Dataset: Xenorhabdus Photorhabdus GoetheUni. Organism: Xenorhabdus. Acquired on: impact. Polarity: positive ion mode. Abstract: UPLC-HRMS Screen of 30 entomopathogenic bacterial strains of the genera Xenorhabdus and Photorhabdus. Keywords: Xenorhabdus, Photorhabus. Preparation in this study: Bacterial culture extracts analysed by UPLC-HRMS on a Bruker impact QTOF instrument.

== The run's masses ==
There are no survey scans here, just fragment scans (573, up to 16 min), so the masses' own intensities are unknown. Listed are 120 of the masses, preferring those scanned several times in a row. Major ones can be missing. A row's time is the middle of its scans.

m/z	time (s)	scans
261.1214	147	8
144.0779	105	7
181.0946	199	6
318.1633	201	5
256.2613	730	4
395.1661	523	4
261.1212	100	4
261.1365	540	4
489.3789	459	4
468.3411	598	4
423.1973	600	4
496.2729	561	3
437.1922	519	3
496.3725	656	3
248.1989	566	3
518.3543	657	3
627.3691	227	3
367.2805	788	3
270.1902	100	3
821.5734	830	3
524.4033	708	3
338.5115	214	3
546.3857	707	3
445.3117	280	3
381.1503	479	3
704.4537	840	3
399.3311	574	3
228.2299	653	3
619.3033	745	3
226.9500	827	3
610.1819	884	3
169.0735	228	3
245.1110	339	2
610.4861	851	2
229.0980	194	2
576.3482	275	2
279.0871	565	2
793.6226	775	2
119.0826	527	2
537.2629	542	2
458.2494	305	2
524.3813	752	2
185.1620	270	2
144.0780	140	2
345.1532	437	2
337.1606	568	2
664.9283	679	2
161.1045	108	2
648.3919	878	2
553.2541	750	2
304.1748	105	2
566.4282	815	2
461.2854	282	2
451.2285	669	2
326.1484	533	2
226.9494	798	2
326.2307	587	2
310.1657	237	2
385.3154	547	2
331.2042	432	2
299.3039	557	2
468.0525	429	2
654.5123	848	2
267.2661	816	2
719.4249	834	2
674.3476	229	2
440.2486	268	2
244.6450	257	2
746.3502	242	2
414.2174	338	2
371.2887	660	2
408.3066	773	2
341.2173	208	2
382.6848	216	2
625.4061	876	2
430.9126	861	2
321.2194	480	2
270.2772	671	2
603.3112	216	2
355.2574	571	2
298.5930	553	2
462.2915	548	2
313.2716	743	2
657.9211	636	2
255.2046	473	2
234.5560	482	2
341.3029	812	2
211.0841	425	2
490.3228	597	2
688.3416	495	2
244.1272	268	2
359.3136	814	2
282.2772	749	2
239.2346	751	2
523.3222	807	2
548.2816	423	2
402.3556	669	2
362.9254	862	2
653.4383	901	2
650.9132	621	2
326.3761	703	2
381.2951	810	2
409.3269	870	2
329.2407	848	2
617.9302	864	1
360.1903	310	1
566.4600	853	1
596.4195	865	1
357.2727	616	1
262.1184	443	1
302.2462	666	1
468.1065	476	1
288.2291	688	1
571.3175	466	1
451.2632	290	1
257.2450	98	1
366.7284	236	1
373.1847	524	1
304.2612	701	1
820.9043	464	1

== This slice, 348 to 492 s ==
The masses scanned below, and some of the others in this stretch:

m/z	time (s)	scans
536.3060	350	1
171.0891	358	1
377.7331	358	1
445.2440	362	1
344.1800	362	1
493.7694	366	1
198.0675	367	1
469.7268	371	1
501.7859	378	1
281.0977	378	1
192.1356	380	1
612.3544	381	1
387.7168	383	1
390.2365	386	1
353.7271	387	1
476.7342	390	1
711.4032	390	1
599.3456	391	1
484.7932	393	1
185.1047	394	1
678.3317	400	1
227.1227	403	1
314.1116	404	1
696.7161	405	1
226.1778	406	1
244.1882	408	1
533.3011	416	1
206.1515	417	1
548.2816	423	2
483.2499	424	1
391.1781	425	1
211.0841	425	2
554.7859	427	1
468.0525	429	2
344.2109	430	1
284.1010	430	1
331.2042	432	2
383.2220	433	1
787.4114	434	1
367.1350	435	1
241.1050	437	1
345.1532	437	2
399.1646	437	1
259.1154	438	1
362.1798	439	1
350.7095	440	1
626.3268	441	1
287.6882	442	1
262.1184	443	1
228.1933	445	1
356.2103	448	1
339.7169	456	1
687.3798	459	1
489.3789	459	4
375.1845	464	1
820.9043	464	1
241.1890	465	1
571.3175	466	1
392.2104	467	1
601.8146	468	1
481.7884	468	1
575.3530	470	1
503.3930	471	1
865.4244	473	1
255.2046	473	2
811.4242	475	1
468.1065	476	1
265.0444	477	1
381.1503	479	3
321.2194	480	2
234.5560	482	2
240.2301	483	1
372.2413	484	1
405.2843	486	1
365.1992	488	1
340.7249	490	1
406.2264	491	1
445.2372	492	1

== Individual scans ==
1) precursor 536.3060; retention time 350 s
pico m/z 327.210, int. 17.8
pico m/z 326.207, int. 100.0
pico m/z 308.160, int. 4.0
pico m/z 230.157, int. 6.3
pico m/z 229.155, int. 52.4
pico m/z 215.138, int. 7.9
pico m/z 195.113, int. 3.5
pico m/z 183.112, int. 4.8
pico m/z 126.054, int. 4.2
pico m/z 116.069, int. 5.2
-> C26H42N5O7+; most likely C26H41N5O7 as [M+H]+. No structure assigned. Class: Polypeptides.
Structure candidates for C26H41N5O7 [M+H]+, most likely first:
  CCC(C)C(NC(=O)C1CCCN1C(=O)C1CCCN1C(=O)C(NC(=O)C1CCC(=O)N1)C(C)C)C(=O)O (in silico) (10%)
  CC(C)CC(NC(=O)C1CCCN1C(=O)C1CCCN1C(=O)C(NC(=O)C1CCC(=O)N1)C(C)C)C(=O)O (in silico) (6%)
  something else (84%)
Fragment ions:
  m/z 116.069 C5H10NO2+
  m/z 126.054 C6H8NO2+
  m/z 183.112 C9H15N2O2+
  m/z 215.138 C10H19N2O3+
  m/z 229.155 C14H19N3+•

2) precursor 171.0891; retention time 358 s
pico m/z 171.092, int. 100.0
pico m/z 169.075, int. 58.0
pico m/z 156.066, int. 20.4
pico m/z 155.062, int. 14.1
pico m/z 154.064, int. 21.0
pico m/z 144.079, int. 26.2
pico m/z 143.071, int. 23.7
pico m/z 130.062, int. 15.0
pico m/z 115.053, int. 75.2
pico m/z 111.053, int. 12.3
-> Mass differences fit HCN to 144.079. By mass alone: 115.053 C9H7+.

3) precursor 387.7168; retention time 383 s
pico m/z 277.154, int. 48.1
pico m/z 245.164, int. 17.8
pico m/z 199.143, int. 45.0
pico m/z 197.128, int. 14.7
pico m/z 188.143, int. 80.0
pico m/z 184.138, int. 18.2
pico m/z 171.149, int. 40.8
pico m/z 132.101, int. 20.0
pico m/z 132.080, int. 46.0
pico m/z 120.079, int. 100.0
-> By mass alone: 132.080 C9H10N+.

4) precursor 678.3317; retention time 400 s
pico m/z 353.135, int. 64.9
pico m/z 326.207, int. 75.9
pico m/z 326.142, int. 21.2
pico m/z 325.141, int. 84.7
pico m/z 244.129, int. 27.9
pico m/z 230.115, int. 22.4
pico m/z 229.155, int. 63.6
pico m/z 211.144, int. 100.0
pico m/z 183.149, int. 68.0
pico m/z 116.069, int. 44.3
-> By mass alone: 116.069 C5H10NO2+.

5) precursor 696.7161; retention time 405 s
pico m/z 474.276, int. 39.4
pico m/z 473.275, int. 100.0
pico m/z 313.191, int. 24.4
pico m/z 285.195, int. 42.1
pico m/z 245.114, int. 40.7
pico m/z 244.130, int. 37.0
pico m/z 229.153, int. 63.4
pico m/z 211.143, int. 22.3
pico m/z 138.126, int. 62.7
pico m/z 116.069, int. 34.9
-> By mass alone: 138.126 C9H16N+.

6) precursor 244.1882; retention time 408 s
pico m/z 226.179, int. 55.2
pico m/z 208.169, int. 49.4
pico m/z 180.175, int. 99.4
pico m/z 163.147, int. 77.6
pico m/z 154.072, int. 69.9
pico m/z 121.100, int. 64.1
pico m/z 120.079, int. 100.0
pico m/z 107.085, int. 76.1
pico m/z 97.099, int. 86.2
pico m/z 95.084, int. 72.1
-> Best ion formula, uncertain: C13H26NO3+. This ion alone may not settle the call.

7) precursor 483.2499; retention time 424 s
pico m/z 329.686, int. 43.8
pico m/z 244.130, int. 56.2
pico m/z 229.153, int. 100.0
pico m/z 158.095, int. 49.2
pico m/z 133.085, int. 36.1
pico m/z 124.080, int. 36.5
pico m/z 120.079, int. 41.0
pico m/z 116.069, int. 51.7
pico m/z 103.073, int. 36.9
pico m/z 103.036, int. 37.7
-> By mass alone: 158.095 C11H12N+, 133.085 C6H13O3+, 120.079 C8H10N+, 116.069 C5H10NO2+. Often a marker: 133.085 (polyethylene glycol unit), 120.079 (phenylalanine immonium); isomers are possible.

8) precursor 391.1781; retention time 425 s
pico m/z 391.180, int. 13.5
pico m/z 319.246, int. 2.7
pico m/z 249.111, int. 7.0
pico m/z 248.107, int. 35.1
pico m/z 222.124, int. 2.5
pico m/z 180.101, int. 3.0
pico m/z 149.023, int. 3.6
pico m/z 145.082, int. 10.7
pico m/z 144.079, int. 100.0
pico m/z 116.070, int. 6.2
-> By mass alone: 144.079 C10H10N+, 116.070 C5H10NO2+.

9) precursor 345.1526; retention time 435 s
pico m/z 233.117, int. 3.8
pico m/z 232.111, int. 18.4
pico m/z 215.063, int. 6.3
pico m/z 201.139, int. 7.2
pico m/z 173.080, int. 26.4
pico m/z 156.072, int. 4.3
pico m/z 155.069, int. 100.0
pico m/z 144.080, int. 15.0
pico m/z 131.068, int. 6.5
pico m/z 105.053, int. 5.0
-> Ion formula C16H25O8+; adduct and structure open. This ion alone may not settle the call.
Fragment ions:
  m/z 105.053 C4H9O3+
  m/z 155.069 C8H11O3+
  m/z 173.080 C8H13O4+

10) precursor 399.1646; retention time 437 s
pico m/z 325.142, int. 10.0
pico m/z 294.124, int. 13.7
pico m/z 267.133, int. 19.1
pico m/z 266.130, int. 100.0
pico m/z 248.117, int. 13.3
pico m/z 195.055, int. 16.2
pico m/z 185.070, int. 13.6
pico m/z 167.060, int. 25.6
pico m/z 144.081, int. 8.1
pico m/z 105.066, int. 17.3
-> Ranked ion formulas (unconfirmed): C20H23N4O5+ 0.38. By mass alone: 144.081 C10H10N+.

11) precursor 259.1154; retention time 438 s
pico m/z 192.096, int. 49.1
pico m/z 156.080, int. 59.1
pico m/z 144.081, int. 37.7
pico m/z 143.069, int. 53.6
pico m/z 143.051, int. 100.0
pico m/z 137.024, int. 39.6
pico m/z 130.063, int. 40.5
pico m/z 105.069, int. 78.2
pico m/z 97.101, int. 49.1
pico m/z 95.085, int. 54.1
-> By mass alone: 130.063 C9H8N+, 105.069 C8H9+, 97.101 C7H13+, 95.085 C7H11+. Often a marker: 130.063 (indole methylene); isomers are possible.

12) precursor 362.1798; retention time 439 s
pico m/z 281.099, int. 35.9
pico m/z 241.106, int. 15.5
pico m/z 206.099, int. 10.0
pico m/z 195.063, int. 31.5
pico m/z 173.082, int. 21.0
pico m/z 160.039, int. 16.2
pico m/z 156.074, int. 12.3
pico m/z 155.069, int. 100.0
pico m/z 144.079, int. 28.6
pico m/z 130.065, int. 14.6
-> Ion formula C16H28NO8+; adduct and structure open. This ion alone may not settle the call.
Fragment ions:
  m/z 155.069 C8H11O3+
  m/z 173.082 C11H11NO+•
  m/z 195.063 C10H11O4+
  m/z 241.106 C12H17O5+
  m/z 281.099 C14H17O6+

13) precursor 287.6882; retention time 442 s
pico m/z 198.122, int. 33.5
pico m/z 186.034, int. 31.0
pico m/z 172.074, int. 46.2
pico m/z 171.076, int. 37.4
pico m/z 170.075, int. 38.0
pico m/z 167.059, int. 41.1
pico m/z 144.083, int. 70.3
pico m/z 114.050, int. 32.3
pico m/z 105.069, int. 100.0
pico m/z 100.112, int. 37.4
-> Unassigned.

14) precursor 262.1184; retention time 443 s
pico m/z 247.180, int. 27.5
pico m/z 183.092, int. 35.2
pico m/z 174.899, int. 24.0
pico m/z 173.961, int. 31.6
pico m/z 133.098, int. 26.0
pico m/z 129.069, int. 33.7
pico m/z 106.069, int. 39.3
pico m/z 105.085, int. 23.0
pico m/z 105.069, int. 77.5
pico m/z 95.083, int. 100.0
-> By mass alone: 129.069 C10H9+, 105.069 C8H9+.

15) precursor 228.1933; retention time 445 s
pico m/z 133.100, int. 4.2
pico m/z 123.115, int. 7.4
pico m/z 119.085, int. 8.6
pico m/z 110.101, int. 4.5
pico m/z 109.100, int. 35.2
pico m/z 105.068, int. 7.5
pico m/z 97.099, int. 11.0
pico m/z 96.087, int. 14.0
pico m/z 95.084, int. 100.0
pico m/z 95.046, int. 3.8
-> By mass alone: 109.100 C8H13+.

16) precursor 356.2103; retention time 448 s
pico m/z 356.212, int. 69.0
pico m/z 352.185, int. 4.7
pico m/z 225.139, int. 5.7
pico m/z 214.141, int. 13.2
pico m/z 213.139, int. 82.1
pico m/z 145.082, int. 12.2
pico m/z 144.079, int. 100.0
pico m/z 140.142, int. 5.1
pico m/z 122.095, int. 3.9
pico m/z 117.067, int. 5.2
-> Best ion formula, uncertain: C24H26N3+.

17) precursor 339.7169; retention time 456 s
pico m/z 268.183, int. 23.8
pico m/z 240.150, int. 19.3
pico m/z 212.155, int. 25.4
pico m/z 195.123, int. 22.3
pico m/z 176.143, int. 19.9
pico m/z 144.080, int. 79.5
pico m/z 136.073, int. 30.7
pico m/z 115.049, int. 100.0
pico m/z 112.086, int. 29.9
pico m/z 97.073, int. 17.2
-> By mass alone: 115.049 C4H7N2O2+, 112.086 C5H10N3+.

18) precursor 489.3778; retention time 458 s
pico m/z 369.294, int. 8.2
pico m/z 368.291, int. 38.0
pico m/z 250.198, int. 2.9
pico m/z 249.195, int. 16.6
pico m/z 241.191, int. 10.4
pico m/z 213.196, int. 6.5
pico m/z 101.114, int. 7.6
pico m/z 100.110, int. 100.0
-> C28H49N4O3+; most likely C28H48N4O3 as [M+H]+. No structure assigned. Class: Carboxylic acids and derivatives. A better scan would help confirm this.
Fragment ions:
  m/z 100.110 C6H14N+
  m/z 213.196 C12H25N2O+
  m/z 249.195 C15H25N2O+

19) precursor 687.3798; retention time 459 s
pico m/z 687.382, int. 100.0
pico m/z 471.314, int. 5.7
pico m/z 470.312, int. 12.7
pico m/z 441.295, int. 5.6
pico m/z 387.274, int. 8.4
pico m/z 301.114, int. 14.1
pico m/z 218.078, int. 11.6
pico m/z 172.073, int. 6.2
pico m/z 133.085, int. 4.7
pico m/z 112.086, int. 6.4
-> By mass alone: 133.085 C6H13O3+, 112.086 C5H10N3+. Often a marker: 133.085 (polyethylene glycol unit); isomers are possible.

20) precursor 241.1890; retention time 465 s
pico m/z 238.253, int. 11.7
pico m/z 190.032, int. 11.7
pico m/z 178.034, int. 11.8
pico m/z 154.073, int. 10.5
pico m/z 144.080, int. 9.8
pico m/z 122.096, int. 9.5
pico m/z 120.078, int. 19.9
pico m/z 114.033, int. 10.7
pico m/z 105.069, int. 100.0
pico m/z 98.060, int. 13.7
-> Ranked ion formulas (unconfirmed): C13H25N2O2+ 0.14. By mass alone: 122.096 C8H12N+, 98.060 C5H8NO+.

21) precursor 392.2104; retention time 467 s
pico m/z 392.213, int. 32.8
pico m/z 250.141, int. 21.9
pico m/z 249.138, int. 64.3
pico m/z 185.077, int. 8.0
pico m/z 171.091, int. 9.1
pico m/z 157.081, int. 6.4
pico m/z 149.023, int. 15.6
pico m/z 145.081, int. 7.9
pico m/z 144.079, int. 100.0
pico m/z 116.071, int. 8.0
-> [M+H]+ of C24H26FN3O; best candidate, uncertain: Biriperone, O=C(CCCN1CCN2Cc3[nH]c4ccccc4c3CC2C1)c1ccc(F)cc1.
Structure candidates for C24H26FN3O [M+H]+, most likely first:
  Biriperone, O=C(CCCN1CCN2Cc3[nH]c4ccccc4c3CC2C1)c1ccc(F)cc1 (55%)
  something else (45%)
Fragment ions:
  m/z 144.079 C10H10N+
  m/z 171.091 C8H12FN2O+
  m/z 249.138 C14H18FN2O+
  m/z 392.213 C24H27FN3O+ (precursor)

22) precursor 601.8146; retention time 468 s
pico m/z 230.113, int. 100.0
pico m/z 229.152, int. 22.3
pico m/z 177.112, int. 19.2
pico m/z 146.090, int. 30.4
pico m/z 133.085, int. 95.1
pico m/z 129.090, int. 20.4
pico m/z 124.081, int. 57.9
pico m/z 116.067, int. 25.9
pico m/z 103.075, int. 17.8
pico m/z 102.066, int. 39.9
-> By mass alone: 103.075 C5H11O2+.

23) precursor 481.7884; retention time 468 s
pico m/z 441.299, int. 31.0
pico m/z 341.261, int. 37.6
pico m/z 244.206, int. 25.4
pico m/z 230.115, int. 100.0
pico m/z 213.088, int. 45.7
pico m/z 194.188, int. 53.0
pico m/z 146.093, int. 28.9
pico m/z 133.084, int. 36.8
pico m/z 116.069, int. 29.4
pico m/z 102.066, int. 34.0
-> By mass alone: 116.069 C5H10NO2+.

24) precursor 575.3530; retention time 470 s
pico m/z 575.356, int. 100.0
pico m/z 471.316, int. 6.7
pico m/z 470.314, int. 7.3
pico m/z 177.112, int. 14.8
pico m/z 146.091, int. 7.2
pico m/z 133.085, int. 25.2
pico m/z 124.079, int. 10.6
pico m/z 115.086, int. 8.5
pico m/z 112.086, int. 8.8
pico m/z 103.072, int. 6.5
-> By mass alone: 146.091 C5H12N3O2+, 115.086 C5H11N2O+.

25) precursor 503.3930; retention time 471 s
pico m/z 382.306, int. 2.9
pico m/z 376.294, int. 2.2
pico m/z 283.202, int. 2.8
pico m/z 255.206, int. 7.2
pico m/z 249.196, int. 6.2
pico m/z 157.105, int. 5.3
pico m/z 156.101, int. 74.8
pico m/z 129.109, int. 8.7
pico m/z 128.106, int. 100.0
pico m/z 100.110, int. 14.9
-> [M+H]+ of C29H50N4O3; a weak lead is CNC(CC(C)C)C(=O)N(C)C(CC(C)C)C(=O)N(C)C(CC(C)C)C(=O)NCCc1ccccc1 or something close to it. Class: Carboxylic acids and derivatives.
Fragment ions:
  m/z 128.106 C7H14NO+
  m/z 156.101 C8H14NO2+
  m/z 249.196 C15H25N2O+
  m/z 255.206 C14H27N2O2+

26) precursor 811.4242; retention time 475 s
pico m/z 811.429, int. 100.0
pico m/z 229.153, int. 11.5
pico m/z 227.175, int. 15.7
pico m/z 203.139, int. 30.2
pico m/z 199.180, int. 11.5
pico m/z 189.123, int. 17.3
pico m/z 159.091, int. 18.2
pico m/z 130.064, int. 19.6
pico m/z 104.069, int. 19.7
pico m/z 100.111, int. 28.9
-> By mass alone: 159.091 C10H11N2+, 130.064 C9H8N+, 100.111 C6H14N+. Often a marker: 159.091 (tryptophan immonium), 130.064 (indole methylene); isomers are possible.

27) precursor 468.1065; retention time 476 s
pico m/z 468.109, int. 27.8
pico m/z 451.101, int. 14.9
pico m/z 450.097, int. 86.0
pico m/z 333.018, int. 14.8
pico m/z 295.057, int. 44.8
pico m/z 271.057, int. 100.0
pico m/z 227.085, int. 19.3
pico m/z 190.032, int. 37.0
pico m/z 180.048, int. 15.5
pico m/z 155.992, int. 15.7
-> Best ion formula, uncertain: C20H26N3O4S3+.
Structure candidates for C20H25N3O4S3 [M+H]+, most likely first:
  COC(=O)C1(C)CSC(CC(O)C2CSC(C3CSC(c4ccccc4O)=N3)N2)=N1 (in silico) (11%)
  something else (89%)
Fragment ions:
  m/z 155.992 C6H6NS2+
  m/z 227.085 C18H11+
  m/z 271.057 C19H11S+
  m/z 295.057 C10H19N2O2S3+
  m/z 468.109 C20H26N3O4S3+ (precursor)

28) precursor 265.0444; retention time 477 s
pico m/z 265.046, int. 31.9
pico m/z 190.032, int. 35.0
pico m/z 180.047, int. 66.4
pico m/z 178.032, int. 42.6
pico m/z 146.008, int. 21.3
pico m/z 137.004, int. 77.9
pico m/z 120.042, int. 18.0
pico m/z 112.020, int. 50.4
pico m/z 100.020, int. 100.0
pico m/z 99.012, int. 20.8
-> C12H13N2OS2+; most likely C12H12N2OS2 as [M+H]+. No structure assigned. A better scan would help confirm this.
Structure candidates for C12H12N2OS2 [M+H]+, most likely first:
  Oc1ccccc1C1=NC(C2N=CCS2)CS1 (in silico) (14%)
  something else (86%)
Fragment ions:
  m/z 112.020 C5H6NS+
  m/z 137.004 C7H5OS+
  m/z 146.008 C5H8NS2+
  m/z 178.032 C9H8NOS+
  m/z 180.047 C9H10NOS+
  m/z 265.046 C12H13N2OS2+ (precursor)

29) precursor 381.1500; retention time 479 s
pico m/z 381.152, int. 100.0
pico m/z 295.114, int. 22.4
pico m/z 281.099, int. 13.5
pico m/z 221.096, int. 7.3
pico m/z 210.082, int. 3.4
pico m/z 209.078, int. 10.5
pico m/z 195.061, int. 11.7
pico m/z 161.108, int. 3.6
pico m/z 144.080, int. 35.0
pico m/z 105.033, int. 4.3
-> C17H26NaO8+; most likely C17H26O8 as [M+Na]+. No structure assigned. A better scan would help confirm this.
Structure candidates for C17H26O8 [M+Na]+, most likely first:
  CC1CCC(=O)OC(C)CC(=O)OC(C)CC(=O)OC(C)CC(=O)O1 (in silico) (14%)
  CCC1CC(=O)OC(C)CC(=O)OC(C)CC(=O)OC(C)CC(=O)O1 (in silico) (4%)
  something else (82%)
Fragment ions:
  m/z 105.033 C7H5O+
  m/z 195.061 C8H12NaO4+
  m/z 209.078 C9H14NaO4+
  m/z 381.152 C17H26NaO8+ (precursor)

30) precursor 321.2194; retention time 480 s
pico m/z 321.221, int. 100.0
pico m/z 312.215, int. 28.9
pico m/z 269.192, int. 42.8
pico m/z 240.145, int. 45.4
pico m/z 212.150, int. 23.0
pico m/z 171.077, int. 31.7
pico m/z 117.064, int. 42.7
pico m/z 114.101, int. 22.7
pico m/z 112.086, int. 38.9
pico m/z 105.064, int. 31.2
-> By mass alone: 117.064 C4H9N2O2+, 112.086 C5H10N3+, 105.064 C3H9N2O2+.

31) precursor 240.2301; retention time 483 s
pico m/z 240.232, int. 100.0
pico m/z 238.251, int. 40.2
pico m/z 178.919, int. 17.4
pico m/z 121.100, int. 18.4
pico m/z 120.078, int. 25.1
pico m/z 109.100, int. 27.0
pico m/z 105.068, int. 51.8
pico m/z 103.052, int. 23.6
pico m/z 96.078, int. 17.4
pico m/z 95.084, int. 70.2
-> Ion formula C15H30NO+; adduct and structure open. A better scan would help confirm this. Much of the strong signal is not assigned to this ion.

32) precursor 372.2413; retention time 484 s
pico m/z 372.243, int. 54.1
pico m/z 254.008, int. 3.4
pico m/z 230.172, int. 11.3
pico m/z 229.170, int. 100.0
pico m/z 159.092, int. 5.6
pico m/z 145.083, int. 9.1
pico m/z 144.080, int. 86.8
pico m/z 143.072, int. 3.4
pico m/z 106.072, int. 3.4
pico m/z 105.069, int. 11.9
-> By mass alone: 144.080 C10H10N+, 105.069 C8H9+.

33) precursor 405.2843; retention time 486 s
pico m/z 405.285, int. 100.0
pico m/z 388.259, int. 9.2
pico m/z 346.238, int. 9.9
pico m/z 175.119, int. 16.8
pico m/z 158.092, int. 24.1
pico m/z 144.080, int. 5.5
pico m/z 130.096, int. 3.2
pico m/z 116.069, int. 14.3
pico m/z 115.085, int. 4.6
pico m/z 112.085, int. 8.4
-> Level 3: related to the [M+H]+ ion of C10:0 N-Acyl Arginine, CCCCCCCCCC(=O)NC(CCCN=C(N)N)C(=O)O, with +C6H4 (+76.0313 Da). 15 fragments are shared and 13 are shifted. Formula C22H36N4O3, [M+H]+.
Fragment ions:
  m/z 112.085 C5H10N3+
  m/z 115.085 C5H11N2O+
  m/z 116.069 C5H10NO2+
  m/z 130.096 C5H12N3O+
  m/z 158.092 C6H12N3O2+
  m/z 388.259 C22H34N3O3+
  m/z 405.285 C22H37N4O3+ (precursor)

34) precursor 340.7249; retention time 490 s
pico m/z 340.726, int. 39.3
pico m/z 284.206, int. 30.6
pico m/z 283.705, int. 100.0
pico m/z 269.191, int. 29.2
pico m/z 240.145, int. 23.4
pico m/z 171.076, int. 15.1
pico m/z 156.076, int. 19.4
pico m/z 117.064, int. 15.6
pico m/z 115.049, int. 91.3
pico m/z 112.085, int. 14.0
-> By mass alone: 115.049 C4H7N2O2+.

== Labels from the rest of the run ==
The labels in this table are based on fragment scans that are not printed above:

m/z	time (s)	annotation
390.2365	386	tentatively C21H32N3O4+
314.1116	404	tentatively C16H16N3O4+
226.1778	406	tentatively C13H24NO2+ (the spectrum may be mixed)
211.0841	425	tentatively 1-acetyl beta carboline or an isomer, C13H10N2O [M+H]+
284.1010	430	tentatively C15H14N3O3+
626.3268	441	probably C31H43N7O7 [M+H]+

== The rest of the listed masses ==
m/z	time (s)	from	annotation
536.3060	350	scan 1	probably C26H41N5O7 [M+H]+
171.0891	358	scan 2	unknown
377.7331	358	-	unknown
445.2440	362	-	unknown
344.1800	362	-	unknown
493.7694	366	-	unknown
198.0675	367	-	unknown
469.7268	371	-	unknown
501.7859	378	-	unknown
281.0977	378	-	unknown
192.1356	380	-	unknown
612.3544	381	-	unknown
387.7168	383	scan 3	unknown
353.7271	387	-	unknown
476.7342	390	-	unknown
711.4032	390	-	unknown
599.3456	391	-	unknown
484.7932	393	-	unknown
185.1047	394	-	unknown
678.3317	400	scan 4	unknown
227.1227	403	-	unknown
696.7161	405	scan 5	unknown
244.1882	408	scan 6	tentatively C13H26NO3+
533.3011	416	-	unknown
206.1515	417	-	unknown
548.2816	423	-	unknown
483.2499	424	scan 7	unknown
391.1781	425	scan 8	unknown
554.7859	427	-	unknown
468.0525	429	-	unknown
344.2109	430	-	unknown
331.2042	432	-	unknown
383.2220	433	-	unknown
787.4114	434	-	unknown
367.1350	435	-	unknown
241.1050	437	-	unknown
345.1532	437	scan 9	probably C16H25O8+
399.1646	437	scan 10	unknown
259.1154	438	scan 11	unknown
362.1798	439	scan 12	probably C16H28NO8+
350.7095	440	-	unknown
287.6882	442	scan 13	unknown
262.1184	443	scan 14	unknown
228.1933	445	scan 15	unknown
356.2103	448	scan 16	tentatively C24H26N3+
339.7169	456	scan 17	unknown
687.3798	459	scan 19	unknown
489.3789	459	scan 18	probably C28H48N4O3 [M+H]+
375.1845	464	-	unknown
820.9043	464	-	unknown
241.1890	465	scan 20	unknown
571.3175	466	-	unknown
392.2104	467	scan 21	tentatively Biriperone, C24H26FN3O [M+H]+
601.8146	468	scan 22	unknown
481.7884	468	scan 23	unknown
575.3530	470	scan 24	unknown
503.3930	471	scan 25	tentatively CNC(CC(C)C)C(=O)N(C)C(CC(C)C)C(=O)N(C)C(CC(C)C)C(=O)NCCc1ccccc1 or an isomer, C29H50N4O3 [M+H]+
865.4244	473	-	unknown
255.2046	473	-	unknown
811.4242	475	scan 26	unknown
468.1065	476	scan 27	tentatively C20H26N3O4S3+
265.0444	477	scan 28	probably C12H12N2OS2 [M+H]+
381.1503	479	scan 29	probably C17H26O8 [M+Na]+
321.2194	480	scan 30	unknown
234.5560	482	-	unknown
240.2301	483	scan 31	probably C15H30NO+ (the spectrum may be mixed)
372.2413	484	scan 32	unknown
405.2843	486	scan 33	probably C22H36N4O3 [M+H]+
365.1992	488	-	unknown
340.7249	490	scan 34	unknown
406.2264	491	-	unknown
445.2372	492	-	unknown